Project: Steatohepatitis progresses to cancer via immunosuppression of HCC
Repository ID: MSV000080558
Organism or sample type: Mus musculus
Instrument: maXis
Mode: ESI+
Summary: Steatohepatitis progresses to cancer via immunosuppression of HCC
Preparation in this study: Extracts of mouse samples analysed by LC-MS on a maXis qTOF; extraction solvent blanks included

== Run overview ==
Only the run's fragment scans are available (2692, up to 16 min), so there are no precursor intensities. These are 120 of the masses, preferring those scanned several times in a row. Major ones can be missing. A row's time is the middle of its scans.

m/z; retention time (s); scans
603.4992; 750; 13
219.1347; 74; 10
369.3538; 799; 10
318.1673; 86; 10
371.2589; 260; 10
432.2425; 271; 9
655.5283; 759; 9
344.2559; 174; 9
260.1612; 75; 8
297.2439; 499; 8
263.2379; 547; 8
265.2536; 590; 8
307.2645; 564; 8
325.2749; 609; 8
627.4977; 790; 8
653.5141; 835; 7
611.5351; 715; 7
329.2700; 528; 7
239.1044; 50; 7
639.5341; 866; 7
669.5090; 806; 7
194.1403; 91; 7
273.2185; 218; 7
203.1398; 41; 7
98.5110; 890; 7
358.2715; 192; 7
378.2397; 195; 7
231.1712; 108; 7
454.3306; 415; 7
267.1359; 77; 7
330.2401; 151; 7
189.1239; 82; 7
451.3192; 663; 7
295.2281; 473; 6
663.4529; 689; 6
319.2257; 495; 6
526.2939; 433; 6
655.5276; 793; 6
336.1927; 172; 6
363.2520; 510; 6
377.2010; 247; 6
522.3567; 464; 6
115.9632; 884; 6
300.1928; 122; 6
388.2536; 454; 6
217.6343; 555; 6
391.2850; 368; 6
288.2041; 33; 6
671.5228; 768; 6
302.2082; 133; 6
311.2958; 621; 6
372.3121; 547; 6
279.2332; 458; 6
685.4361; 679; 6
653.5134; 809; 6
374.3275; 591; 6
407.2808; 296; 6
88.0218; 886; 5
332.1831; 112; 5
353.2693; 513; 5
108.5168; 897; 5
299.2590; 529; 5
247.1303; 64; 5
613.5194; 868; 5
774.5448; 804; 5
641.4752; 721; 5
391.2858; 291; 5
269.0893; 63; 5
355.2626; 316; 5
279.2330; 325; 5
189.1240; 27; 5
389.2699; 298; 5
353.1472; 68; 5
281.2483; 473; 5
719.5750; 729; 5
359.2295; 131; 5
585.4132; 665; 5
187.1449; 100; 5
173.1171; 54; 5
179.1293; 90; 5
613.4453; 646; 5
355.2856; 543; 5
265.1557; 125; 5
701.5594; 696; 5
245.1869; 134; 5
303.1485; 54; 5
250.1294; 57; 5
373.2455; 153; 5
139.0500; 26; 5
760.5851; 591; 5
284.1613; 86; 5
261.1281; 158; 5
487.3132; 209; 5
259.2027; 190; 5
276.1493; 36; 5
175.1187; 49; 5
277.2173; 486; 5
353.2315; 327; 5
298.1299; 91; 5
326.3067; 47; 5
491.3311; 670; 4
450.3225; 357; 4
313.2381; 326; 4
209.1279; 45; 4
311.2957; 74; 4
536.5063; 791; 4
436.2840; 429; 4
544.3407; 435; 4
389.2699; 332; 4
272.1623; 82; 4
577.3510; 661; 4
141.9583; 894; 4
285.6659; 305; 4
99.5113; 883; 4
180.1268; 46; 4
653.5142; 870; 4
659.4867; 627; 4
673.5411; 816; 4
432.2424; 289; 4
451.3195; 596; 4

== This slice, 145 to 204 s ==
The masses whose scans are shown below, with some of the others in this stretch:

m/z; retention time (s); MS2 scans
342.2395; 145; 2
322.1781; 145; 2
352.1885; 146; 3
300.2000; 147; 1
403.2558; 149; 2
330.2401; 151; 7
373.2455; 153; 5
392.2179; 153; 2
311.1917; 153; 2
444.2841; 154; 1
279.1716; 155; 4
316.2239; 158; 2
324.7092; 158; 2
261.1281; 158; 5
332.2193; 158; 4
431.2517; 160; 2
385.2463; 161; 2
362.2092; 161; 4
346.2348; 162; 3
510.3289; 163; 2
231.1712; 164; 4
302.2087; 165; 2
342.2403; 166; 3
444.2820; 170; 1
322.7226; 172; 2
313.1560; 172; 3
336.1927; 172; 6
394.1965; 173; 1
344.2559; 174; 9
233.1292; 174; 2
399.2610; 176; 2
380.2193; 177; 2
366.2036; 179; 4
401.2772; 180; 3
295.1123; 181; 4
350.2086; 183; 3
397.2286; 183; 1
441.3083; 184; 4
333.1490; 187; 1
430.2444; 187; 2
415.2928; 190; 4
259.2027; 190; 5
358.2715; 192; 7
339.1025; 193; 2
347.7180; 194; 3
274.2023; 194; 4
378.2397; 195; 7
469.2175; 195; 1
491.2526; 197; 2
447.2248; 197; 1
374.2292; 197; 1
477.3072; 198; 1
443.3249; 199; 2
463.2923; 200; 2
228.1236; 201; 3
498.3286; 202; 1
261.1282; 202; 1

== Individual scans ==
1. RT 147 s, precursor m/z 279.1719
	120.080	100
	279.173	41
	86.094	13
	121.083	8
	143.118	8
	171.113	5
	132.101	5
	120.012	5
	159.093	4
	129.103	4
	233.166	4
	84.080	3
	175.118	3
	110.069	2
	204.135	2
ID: C15H23N2O3+; most likely C15H22N2O3 as [M+H]+. No structure assigned. Class: Carboxylic acids and derivatives. This scan alone may not settle the call.
Peaks: m/z 120.080 C8H10N+ loss of C7H13NO3; m/z 129.103 C6H13N2O+ loss of C9H10O2; m/z 132.101 C6H14NO2+ loss of C9H9NO; m/z 143.118 C7H15N2O+ loss of C8H8O2; m/z 171.113 C8H15N2O2+ loss of C7H8O; m/z 279.173 C15H23N2O3+ (precursor)

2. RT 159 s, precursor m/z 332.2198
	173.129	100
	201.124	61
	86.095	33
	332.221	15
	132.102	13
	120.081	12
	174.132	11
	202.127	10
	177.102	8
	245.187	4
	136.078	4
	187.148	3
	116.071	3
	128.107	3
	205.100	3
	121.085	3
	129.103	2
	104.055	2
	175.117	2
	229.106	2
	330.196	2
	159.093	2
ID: C15H30N3O5+; most likely C15H29N3O5 as [M+H]+. No structure assigned. Class: Carboxylic acids and derivatives.
Possible structures for C15H29N3O5 [M+H]+ (probability): Ser-Leu-Leu, CC(C)CC(NC(=O)C(CC(C)C)NC(=O)C(N)CO)C(=O)O (0.23); Ser-Leu-Ile, CCC(C)C(NC(=O)C(CC(C)C)NC(=O)C(N)CO)C(=O)O (0.09); Ser-Ile-Leu, CCC(C)C(NC(=O)C(N)CO)C(=O)NC(CC(C)C)C(=O)O (0.07); Ser-Ile-Ile, CCC(C)C(NC(=O)C(NC(=O)C(N)CO)C(C)CC)C(=O)O (0.05); not listed (0.56)
Peaks: m/z 120.081 C8H10N+; m/z 132.102 C6H14NO2+; m/z 173.129 C8H17N2O2+ loss of C7H13NO3; m/z 177.102 C10H13N2O+; m/z 201.124 C9H17N2O3+ loss of C6H13NO2; m/z 245.187 C12H25N2O3+ loss of C3H5NO2; m/z 332.221 C15H30N3O5+ (precursor)

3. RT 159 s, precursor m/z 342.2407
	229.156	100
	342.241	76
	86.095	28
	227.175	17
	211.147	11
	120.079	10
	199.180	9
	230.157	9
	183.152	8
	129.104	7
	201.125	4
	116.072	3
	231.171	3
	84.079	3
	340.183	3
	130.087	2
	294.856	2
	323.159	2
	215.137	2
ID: diprotin A, CCC(C)C(N)C(=O)N1CCCC1C(=O)NC(C(=O)O)C(C)CC or a close isomer (C17H31N3O4, [M+H]+). Class: Carboxylic acids and derivatives.
Possible structures for C17H31N3O4 [M+H]+ (probability): diprotin A, CCC(C)C(N)C(=O)N1CCCC1C(=O)NC(C(=O)O)C(C)CC (0.32); Leu-Pro-Ile, CCC(C)C(NC(=O)C1CCCN1C(=O)C(N)CC(C)C)C(=O)O (0.06); Ile-Pro-Leu, CCC(C)C(N)C(=O)N1CCCC1C(=O)NC(CC(C)C)C(=O)O (0.04); Leu-Pro-Leu, CC(C)CC(N)C(=O)N1CCCC1C(=O)NC(CC(C)C)C(=O)O (0.03); not listed (0.55)
Peaks: m/z 199.180 C11H23N2O+ loss of C6H9NO3; m/z 211.147 C16H19+; m/z 227.175 C12H23N2O2+ loss of C5H9NO2; m/z 229.156 C11H21N2O3+ loss of C6H11NO; m/z 342.241 C17H32N3O4+ (precursor)

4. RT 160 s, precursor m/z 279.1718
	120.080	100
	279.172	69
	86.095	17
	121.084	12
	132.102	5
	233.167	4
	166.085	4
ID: Neutral formula C15H22N2O3 ([M+H]+); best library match H-Phe-Leu-OH, SMILES CC(C)CC(NC(=O)C(N)Cc1ccccc1)C(=O)O. The isomer Phenylalanylisoleucine (CCC(C)C(NC(=O)C(N)Cc1ccccc1)C(=O)O) fits about as well. Compound class: Carboxylic acids and derivatives.
Peaks: m/z 120.080 C8H10N+ loss of C7H13NO3; m/z 132.102 C6H14NO2+ loss of C9H9NO; m/z 279.172 C15H23N2O3+ (precursor)

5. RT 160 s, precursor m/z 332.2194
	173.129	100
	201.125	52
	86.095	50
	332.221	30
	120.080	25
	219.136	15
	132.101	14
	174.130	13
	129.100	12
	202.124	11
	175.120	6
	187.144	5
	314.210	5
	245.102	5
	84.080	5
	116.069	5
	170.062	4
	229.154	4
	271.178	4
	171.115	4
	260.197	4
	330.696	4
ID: C15H30N3O5+; most likely C15H29N3O5 as [M+H]+. No structure assigned. Class: Carboxylic acids and derivatives.
Possible structures for C15H29N3O5 [M+H]+ (probability): Ser-Leu-Leu, CC(C)CC(NC(=O)C(CC(C)C)NC(=O)C(N)CO)C(=O)O (0.23); Ser-Leu-Ile, CCC(C)C(NC(=O)C(CC(C)C)NC(=O)C(N)CO)C(=O)O (0.09); Ser-Ile-Leu, CCC(C)C(NC(=O)C(N)CO)C(=O)NC(CC(C)C)C(=O)O (0.07); Ser-Ile-Ile, CCC(C)C(NC(=O)C(NC(=O)C(N)CO)C(C)CC)C(=O)O (0.05); not listed (0.56)
Peaks: m/z 84.080 C5H10N+; m/z 116.069 C5H10NO2+; m/z 120.080 C8H10N+; m/z 132.101 C6H14NO2+; m/z 173.129 C8H17N2O2+ loss of C7H13NO3; m/z 187.144 C9H19N2O2+ loss of C6H11NO3; m/z 201.125 C12H15N3+•; m/z 229.154 C11H21N2O3+ loss of C4H9NO2; m/z 332.221 C15H30N3O5+ (precursor)

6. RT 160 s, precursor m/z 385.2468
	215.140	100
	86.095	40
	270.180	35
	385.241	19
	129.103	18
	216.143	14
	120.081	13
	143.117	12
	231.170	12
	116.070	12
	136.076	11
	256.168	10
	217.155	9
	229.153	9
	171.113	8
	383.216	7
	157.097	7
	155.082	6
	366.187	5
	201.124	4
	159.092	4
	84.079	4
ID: C18H33N4O5+; most likely C18H32N4O5 as [M+H]+. No structure assigned.
Peaks: m/z 116.070 C5H10NO2+; m/z 120.081 C8H10N+; m/z 129.103 C6H13N2O+; m/z 136.076 C8H10NO+; m/z 143.117 C7H15N2O+; m/z 155.082 C7H11N2O2+; m/z 157.097 C7H13N2O2+; m/z 159.092 C10H11N2+; m/z 171.113 C8H15N2O2+; m/z 201.124 C9H17N2O3+ loss of C9H16N2O2; m/z 215.140 C10H19N2O3+ loss of C8H14N2O2; m/z 217.155 C10H21N2O3+ loss of C8H12N2O2; m/z 229.153 C11H21N2O3+ loss of C7H12N2O2; m/z 231.170 C11H23N2O3+ loss of C7H10N2O2; m/z 256.168 C17H22NO+; m/z 270.180 C13H24N3O3+ loss of C5H9NO2; m/z 385.241 C18H33N4O5+ (precursor)

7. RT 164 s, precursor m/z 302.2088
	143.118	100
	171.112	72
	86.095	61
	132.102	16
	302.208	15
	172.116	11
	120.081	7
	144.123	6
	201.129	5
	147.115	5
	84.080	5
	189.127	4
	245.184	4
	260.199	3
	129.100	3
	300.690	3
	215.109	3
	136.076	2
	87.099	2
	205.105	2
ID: C14H28N3O4+; most likely C14H27N3O4 as [M+H]+. No structure assigned.
Possible structures for C14H27N3O4 [M+H]+ (probability): Gly-Ile-Ile, CCC(C)C(NC(=O)C(NC(=O)CN)C(C)CC)C(=O)O (0.17); Gly-Leu-Ile, CCC(C)C(NC(=O)C(CC(C)C)NC(=O)CN)C(=O)O (0.05); Gly-Ile-Leu, CCC(C)C(NC(=O)CN)C(=O)NC(CC(C)C)C(=O)O (0.04); not listed (0.74)
Peaks: m/z 84.080 C5H10N+; m/z 120.081 C8H10N+; m/z 132.102 C6H14NO2+ loss of C8H14N2O2; m/z 143.118 C7H15N2O+ loss of C7H13NO3; m/z 171.112 C8H15N2O2+ loss of C6H13NO2; m/z 302.208 C14H28N3O4+ (precursor)

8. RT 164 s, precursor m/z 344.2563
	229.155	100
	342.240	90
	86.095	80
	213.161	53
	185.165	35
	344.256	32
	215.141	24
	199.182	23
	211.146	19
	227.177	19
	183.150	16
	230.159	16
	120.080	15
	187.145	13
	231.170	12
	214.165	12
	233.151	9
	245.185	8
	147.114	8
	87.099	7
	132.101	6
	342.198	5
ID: C17H34N3O4+; most likely C17H33N3O4 as [M+H]+. No structure assigned.
Peaks: m/z 86.095 C5H12N+; m/z 120.080 C8H10N+; m/z 132.101 C6H14NO2+; m/z 185.165 C10H21N2O+ loss of C7H13NO3; m/z 187.145 C9H19N2O2+ loss of C8H15NO2; m/z 211.146 C16H19+; m/z 213.161 C11H21N2O2+ loss of C6H13NO2; m/z 229.155 C11H21N2O3+ loss of C6H13NO; m/z 231.170 C11H23N2O3+ loss of C6H11NO; m/z 245.185 C12H25N2O3+ loss of C5H9NO; m/z 344.256 C17H34N3O4+ (precursor)

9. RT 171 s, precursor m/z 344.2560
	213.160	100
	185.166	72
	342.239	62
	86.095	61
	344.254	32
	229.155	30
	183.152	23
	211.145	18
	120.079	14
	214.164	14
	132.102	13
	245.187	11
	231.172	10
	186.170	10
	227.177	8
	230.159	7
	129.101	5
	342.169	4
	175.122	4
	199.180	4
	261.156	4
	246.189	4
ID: C17H34N3O4+; most likely C17H33N3O4 as [M+H]+. No structure assigned.
Peaks: m/z 86.095 C5H12N+; m/z 132.102 C6H14NO2+; m/z 175.122 C11H15N2+; m/z 185.166 C10H21N2O+ loss of C7H13NO3; m/z 199.180 C11H23N2O+ loss of C6H11NO3; m/z 213.160 C11H21N2O2+ loss of C6H13NO2; m/z 229.155 C11H21N2O3+ loss of C6H13NO; m/z 245.187 C12H25N2O3+ loss of C5H9NO; m/z 344.254 C17H34N3O4+ (precursor)

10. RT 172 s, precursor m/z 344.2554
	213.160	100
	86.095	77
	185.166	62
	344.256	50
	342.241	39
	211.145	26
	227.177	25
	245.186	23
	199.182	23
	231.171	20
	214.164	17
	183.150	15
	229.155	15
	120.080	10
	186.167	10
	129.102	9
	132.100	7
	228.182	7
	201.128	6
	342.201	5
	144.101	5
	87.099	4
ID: C17H34N3O4+; most likely C17H33N3O4 as [M+H]+. No structure assigned.
Peaks: m/z 120.080 C8H10N+; m/z 129.102 C6H13N2O+; m/z 144.101 C7H14NO2+; m/z 185.166 C10H21N2O+ loss of C7H13NO3; m/z 201.128 C14H17O+; m/z 211.145 C11H19N2O2+ loss of C6H15NO2; m/z 213.160 C11H21N2O2+ loss of C6H13NO2; m/z 229.155 C11H21N2O3+ loss of C6H13NO; m/z 231.171 C11H23N2O3+ loss of C6H11NO; m/z 245.186 C12H25N2O3+ loss of C5H9NO; m/z 344.256 C17H34N3O4+ (precursor)

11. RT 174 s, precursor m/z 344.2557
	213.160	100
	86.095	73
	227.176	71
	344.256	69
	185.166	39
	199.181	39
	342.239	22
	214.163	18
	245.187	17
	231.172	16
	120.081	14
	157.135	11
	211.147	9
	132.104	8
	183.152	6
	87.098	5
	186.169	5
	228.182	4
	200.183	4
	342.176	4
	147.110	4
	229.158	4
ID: C17H34N3O4+; most likely C17H33N3O4 as [M+H]+. No structure assigned.
Peaks: m/z 120.081 C8H10N+; m/z 199.181 C11H23N2O+ loss of C6H11NO3; m/z 211.147 C16H19+; m/z 213.160 C11H21N2O2+ loss of C6H13NO2; m/z 227.176 C12H23N2O2+ loss of C5H11NO2; m/z 245.187 C12H25N2O3+ loss of C5H9NO; m/z 344.256 C17H34N3O4+ (precursor)

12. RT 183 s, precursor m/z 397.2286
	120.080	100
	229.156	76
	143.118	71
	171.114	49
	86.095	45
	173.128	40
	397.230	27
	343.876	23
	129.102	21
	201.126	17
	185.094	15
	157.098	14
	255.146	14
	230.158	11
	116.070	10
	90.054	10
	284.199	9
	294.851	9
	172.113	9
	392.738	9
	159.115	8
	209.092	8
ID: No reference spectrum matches. No confident formula. By mass alone: 172.113 C12H14N+, 143.118 C7H15N2O+, 116.070 C5H10NO2+, 90.054 C3H8NO2+, 86.095 C5H12N+.

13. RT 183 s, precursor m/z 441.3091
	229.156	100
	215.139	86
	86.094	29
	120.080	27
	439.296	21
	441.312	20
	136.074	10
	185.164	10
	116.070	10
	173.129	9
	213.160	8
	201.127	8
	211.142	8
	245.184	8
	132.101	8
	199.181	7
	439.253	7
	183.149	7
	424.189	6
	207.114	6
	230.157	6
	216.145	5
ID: C22H41N4O5+; most likely C22H40N4O5 as [M+H]+. No structure assigned.
Peaks: m/z 116.070 C5H10NO2+; m/z 120.080 C8H10N+; m/z 132.101 C6H14NO2+; m/z 183.149 C10H19N2O+; m/z 185.164 C10H21N2O+; m/z 199.181 C11H23N2O+; m/z 201.127 C14H17O+; m/z 211.142 C11H19N2O2+; m/z 213.160 C11H21N2O2+; m/z 215.139 C10H19N2O3+; m/z 229.156 C14H19N3+•; m/z 245.184 C12H25N2O3+ loss of C10H16N2O2

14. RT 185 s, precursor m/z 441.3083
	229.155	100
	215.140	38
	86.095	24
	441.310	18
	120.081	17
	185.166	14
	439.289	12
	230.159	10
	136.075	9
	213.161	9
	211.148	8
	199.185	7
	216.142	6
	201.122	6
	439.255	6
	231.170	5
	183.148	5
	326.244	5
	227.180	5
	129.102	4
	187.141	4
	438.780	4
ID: C22H41N4O5+; most likely C22H40N4O5 as [M+H]+. No structure assigned.
Peaks: m/z 86.095 C5H12N+; m/z 120.081 C8H10N+; m/z 129.102 C6H13N2O+; m/z 136.075 C8H10NO+; m/z 183.148 C10H19N2O+; m/z 201.122 C9H17N2O3+; m/z 211.148 C16H19+; m/z 213.161 C11H21N2O2+; m/z 215.140 C10H19N2O3+; m/z 227.180 C17H23+; m/z 229.155 C11H21N2O3+; m/z 231.170 C11H23N2O3+; m/z 326.244 C17H32N3O3+ loss of C5H9NO2; m/z 441.310 C22H41N4O5+ (precursor)

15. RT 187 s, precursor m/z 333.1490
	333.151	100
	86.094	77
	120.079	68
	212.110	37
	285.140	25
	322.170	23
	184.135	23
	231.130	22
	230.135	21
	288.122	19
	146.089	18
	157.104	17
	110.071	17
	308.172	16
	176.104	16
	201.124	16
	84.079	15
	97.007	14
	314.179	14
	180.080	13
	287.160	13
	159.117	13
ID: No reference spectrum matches. No confident formula. By mass alone: 159.117 C12H15+, 110.071 C5H8N3+.

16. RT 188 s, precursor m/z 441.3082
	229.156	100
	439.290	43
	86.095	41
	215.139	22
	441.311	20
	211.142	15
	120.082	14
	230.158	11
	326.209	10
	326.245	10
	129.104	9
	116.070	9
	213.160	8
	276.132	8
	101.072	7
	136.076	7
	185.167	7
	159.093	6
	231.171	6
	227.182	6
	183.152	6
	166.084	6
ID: C22H41N4O5+; most likely C22H40N4O5 as [M+H]+. No structure assigned.
Peaks: m/z 86.095 C5H12N+; m/z 101.072 C4H9N2O+; m/z 116.070 C5H10NO2+; m/z 136.076 C8H10NO+; m/z 213.160 C11H21N2O2+; m/z 215.139 C10H19N2O3+; m/z 229.156 C14H19N3+•; m/z 231.171 C11H23N2O3+; m/z 441.311 C22H41N4O5+ (precursor)

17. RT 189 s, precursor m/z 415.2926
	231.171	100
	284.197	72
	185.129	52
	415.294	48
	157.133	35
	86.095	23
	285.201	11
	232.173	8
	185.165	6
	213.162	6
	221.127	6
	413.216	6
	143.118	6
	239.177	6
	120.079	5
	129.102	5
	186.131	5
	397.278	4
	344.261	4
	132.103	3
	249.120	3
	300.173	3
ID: C20H39N4O5+; most likely C20H38N4O5 as [M+H]+. No structure assigned. Class: Polypeptides.
Peaks: m/z 86.095 C5H12N+; m/z 120.079 C8H10N+; m/z 129.102 C6H13N2O+; m/z 143.118 C7H15N2O+; m/z 157.133 C8H17N2O+; m/z 185.165 C10H21N2O+; m/z 213.162 C16H21+; m/z 221.127 C12H17N2O2+; m/z 231.171 C11H23N2O3+ loss of C9H16N2O2; m/z 239.177 C13H23N2O2+ loss of C7H16N2O3; m/z 284.197 C14H26N3O3+ loss of C6H13NO2; m/z 415.294 C20H39N4O5+ (precursor)

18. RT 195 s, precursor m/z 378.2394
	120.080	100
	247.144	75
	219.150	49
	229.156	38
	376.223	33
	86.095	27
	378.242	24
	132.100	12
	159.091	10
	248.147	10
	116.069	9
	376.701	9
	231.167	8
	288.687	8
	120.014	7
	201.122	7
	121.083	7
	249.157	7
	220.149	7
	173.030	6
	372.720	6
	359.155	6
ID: C20H32N3O4+; most likely C20H31N3O4 as [M+H]+. No structure assigned.
Peaks: m/z 120.080 C8H10N+; m/z 159.091 C10H11N2+; m/z 201.122 C9H17N2O3+ loss of C11H15NO; m/z 229.156 C11H21N2O3+ loss of C9H11NO; m/z 247.144 C14H19N2O2+ loss of C6H13NO2; m/z 378.242 C20H32N3O4+ (precursor)

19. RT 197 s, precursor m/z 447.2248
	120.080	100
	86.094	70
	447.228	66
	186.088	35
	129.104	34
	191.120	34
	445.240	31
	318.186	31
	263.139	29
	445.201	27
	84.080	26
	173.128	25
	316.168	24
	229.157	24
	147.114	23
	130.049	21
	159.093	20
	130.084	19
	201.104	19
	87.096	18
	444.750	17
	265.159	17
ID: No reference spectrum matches. No confident formula. By mass alone: 130.049 C5H8NO3+, 120.080 C8H10N+, 84.080 C5H10N+.

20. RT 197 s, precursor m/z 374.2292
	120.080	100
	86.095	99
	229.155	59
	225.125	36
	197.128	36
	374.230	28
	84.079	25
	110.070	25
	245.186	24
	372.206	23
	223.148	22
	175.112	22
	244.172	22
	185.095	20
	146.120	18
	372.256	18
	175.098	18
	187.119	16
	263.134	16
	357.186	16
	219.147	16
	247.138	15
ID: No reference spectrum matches. No confident formula. Precursor loses C5H7NO3 to 245.186. By mass alone: 120.080 C8H10N+, 110.070 C5H8N3+.

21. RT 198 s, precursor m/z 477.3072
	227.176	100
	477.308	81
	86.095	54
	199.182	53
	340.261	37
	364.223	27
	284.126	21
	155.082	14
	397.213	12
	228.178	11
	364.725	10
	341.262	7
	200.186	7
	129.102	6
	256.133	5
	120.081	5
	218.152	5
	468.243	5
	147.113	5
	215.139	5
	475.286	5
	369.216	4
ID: C23H42N4NaO5+; most likely C23H42N4O5 as [M+Na]+. No structure assigned. Class: Polypeptides. Another ion of the same compound would help confirm this.
Peaks: m/z 120.081 C8H10N+; m/z 129.102 C6H13N2O+; m/z 256.133 C16H18NO2+; m/z 477.308 C23H42N4NaO5+ (precursor)

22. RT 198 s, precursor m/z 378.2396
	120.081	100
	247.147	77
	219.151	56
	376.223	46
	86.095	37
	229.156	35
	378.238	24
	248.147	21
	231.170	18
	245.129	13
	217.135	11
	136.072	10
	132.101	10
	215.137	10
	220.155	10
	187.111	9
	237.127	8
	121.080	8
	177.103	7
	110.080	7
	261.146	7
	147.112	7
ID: C20H32N3O4+; most likely C20H31N3O4 as [M+H]+. No structure assigned.
Peaks: m/z 120.081 C8H10N+; m/z 132.101 C6H14NO2+; m/z 147.112 C6H15N2O2+; m/z 177.103 C10H13N2O+; m/z 187.111 C13H15O+ loss of C7H17N3O3; m/z 215.137 C10H19N2O3+ loss of C10H13NO; m/z 229.156 C14H19N3+•; m/z 231.170 C11H23N2O3+ loss of C9H9NO; m/z 237.127 C17H17O+; m/z 245.129 C14H17N2O2+ loss of C6H15NO2; m/z 247.147 C19H19+; m/z 378.238 C20H32N3O4+ (precursor)

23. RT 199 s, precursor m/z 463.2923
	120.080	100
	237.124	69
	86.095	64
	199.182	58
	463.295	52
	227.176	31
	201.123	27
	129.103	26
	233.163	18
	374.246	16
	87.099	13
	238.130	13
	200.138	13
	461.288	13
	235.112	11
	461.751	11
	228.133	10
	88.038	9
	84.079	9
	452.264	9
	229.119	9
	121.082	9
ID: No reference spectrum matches. No confident formula. By mass alone: 129.103 C6H13N2O+, 120.080 C8H10N+, 88.038 C3H6NO2+.

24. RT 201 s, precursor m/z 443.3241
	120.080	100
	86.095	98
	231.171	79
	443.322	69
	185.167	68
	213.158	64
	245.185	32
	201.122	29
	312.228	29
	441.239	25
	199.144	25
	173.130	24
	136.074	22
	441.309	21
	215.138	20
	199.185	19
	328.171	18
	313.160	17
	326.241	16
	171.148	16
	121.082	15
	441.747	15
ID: C22H43N4O5+; most likely C22H42N4O5 as [M+H]+. No structure assigned. This scan alone may not settle the call.
Peaks: m/z 120.080 C8H10N+; m/z 136.074 C6H8N4+•; m/z 171.148 C9H19N2O+; m/z 199.144 C10H19N2O2+; m/z 201.122 C9H17N2O3+; m/z 213.158 C11H21N2O2+; m/z 215.138 C10H19N2O3+; m/z 231.171 C11H23N2O3+; m/z 245.185 C12H25N2O3+ loss of C10H18N2O2; m/z 312.228 C16H30N3O3+ loss of C6H13NO2; m/z 326.241 C17H32N3O3+ loss of C5H11NO2; m/z 443.322 C22H43N4O5+ (precursor)

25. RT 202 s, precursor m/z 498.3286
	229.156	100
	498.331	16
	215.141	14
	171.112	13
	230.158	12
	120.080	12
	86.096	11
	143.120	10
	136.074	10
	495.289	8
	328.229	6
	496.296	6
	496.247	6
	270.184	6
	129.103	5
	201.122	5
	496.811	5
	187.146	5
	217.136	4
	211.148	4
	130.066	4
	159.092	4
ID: C24H44N5O6+; most likely C24H43N5O6 as [M+H]+. No structure assigned.
Peaks: m/z 86.096 C5H12N+; m/z 120.080 C8H10N+; m/z 129.103 C6H13N2O+; m/z 136.074 C8H10NO+; m/z 171.112 C8H15N2O2+; m/z 215.141 C13H17N3+•; m/z 229.156 C11H21N2O3+; m/z 270.184 C18H24NO+; m/z 328.229 C21H30NO2+; m/z 498.331 C24H44N5O6+ (precursor)

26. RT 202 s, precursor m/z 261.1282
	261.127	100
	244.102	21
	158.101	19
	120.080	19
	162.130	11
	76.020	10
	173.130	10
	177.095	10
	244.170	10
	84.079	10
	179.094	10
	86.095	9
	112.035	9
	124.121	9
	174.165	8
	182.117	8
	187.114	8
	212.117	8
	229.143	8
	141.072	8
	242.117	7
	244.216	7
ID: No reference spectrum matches. No confident formula.

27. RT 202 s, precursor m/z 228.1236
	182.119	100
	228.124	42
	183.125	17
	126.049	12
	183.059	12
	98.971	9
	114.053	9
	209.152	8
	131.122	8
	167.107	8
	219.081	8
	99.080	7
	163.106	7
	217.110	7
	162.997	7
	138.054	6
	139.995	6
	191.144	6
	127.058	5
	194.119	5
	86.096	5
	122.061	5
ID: Ion formula C11H18NO4+; adduct and structure open.

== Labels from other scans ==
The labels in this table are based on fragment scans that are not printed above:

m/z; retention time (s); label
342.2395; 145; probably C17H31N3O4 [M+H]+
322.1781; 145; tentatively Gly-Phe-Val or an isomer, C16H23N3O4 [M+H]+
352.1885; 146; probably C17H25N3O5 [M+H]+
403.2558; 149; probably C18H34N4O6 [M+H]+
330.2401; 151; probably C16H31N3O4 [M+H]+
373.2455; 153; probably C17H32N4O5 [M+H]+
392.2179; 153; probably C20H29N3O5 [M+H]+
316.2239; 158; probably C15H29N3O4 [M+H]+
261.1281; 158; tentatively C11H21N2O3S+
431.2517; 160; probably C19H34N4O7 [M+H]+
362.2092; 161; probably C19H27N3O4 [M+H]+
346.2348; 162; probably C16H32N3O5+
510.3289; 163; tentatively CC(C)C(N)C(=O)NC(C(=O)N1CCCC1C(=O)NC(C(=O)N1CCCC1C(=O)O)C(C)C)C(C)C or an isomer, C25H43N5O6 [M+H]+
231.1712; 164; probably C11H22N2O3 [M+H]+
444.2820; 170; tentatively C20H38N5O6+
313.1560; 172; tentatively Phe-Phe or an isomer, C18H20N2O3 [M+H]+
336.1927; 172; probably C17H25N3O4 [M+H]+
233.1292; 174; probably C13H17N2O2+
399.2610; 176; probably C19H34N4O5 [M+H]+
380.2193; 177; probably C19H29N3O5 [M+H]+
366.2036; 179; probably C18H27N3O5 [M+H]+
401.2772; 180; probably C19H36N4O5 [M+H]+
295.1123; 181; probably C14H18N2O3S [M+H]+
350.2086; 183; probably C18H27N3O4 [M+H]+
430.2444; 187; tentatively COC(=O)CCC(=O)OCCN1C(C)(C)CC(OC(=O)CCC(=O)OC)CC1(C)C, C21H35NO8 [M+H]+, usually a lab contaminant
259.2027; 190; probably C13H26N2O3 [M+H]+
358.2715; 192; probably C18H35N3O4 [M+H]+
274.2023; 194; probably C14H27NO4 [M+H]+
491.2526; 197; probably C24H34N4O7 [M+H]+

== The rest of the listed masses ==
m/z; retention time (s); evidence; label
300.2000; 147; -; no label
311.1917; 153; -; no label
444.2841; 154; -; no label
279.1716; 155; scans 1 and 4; putatively H-Phe-Leu-OH or an isomer, C15H22N2O3 [M+H]+
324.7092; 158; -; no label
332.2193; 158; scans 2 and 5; probably C15H29N3O5 [M+H]+
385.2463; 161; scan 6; probably C18H32N4O5 [M+H]+
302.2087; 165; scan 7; probably C14H27N3O4 [M+H]+
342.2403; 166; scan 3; diprotin A or an isomer, C17H31N3O4 [M+H]+
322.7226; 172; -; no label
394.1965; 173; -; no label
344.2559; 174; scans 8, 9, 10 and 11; probably C17H33N3O4 [M+H]+
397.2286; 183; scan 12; no label
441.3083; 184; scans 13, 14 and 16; probably C22H40N4O5 [M+H]+
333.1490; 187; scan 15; no label
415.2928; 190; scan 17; probably C20H38N4O5 [M+H]+
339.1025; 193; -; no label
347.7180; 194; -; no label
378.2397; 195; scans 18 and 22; probably C20H31N3O4 [M+H]+
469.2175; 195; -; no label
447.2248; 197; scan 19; no label
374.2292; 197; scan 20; no label
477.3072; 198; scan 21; probably C23H42N4O5 [M+Na]+
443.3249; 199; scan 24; probably C22H42N4O5 [M+H]+
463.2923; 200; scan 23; no label
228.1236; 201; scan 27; probably C11H18NO4+
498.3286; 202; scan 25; probably C24H43N5O6 [M+H]+
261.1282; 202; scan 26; no label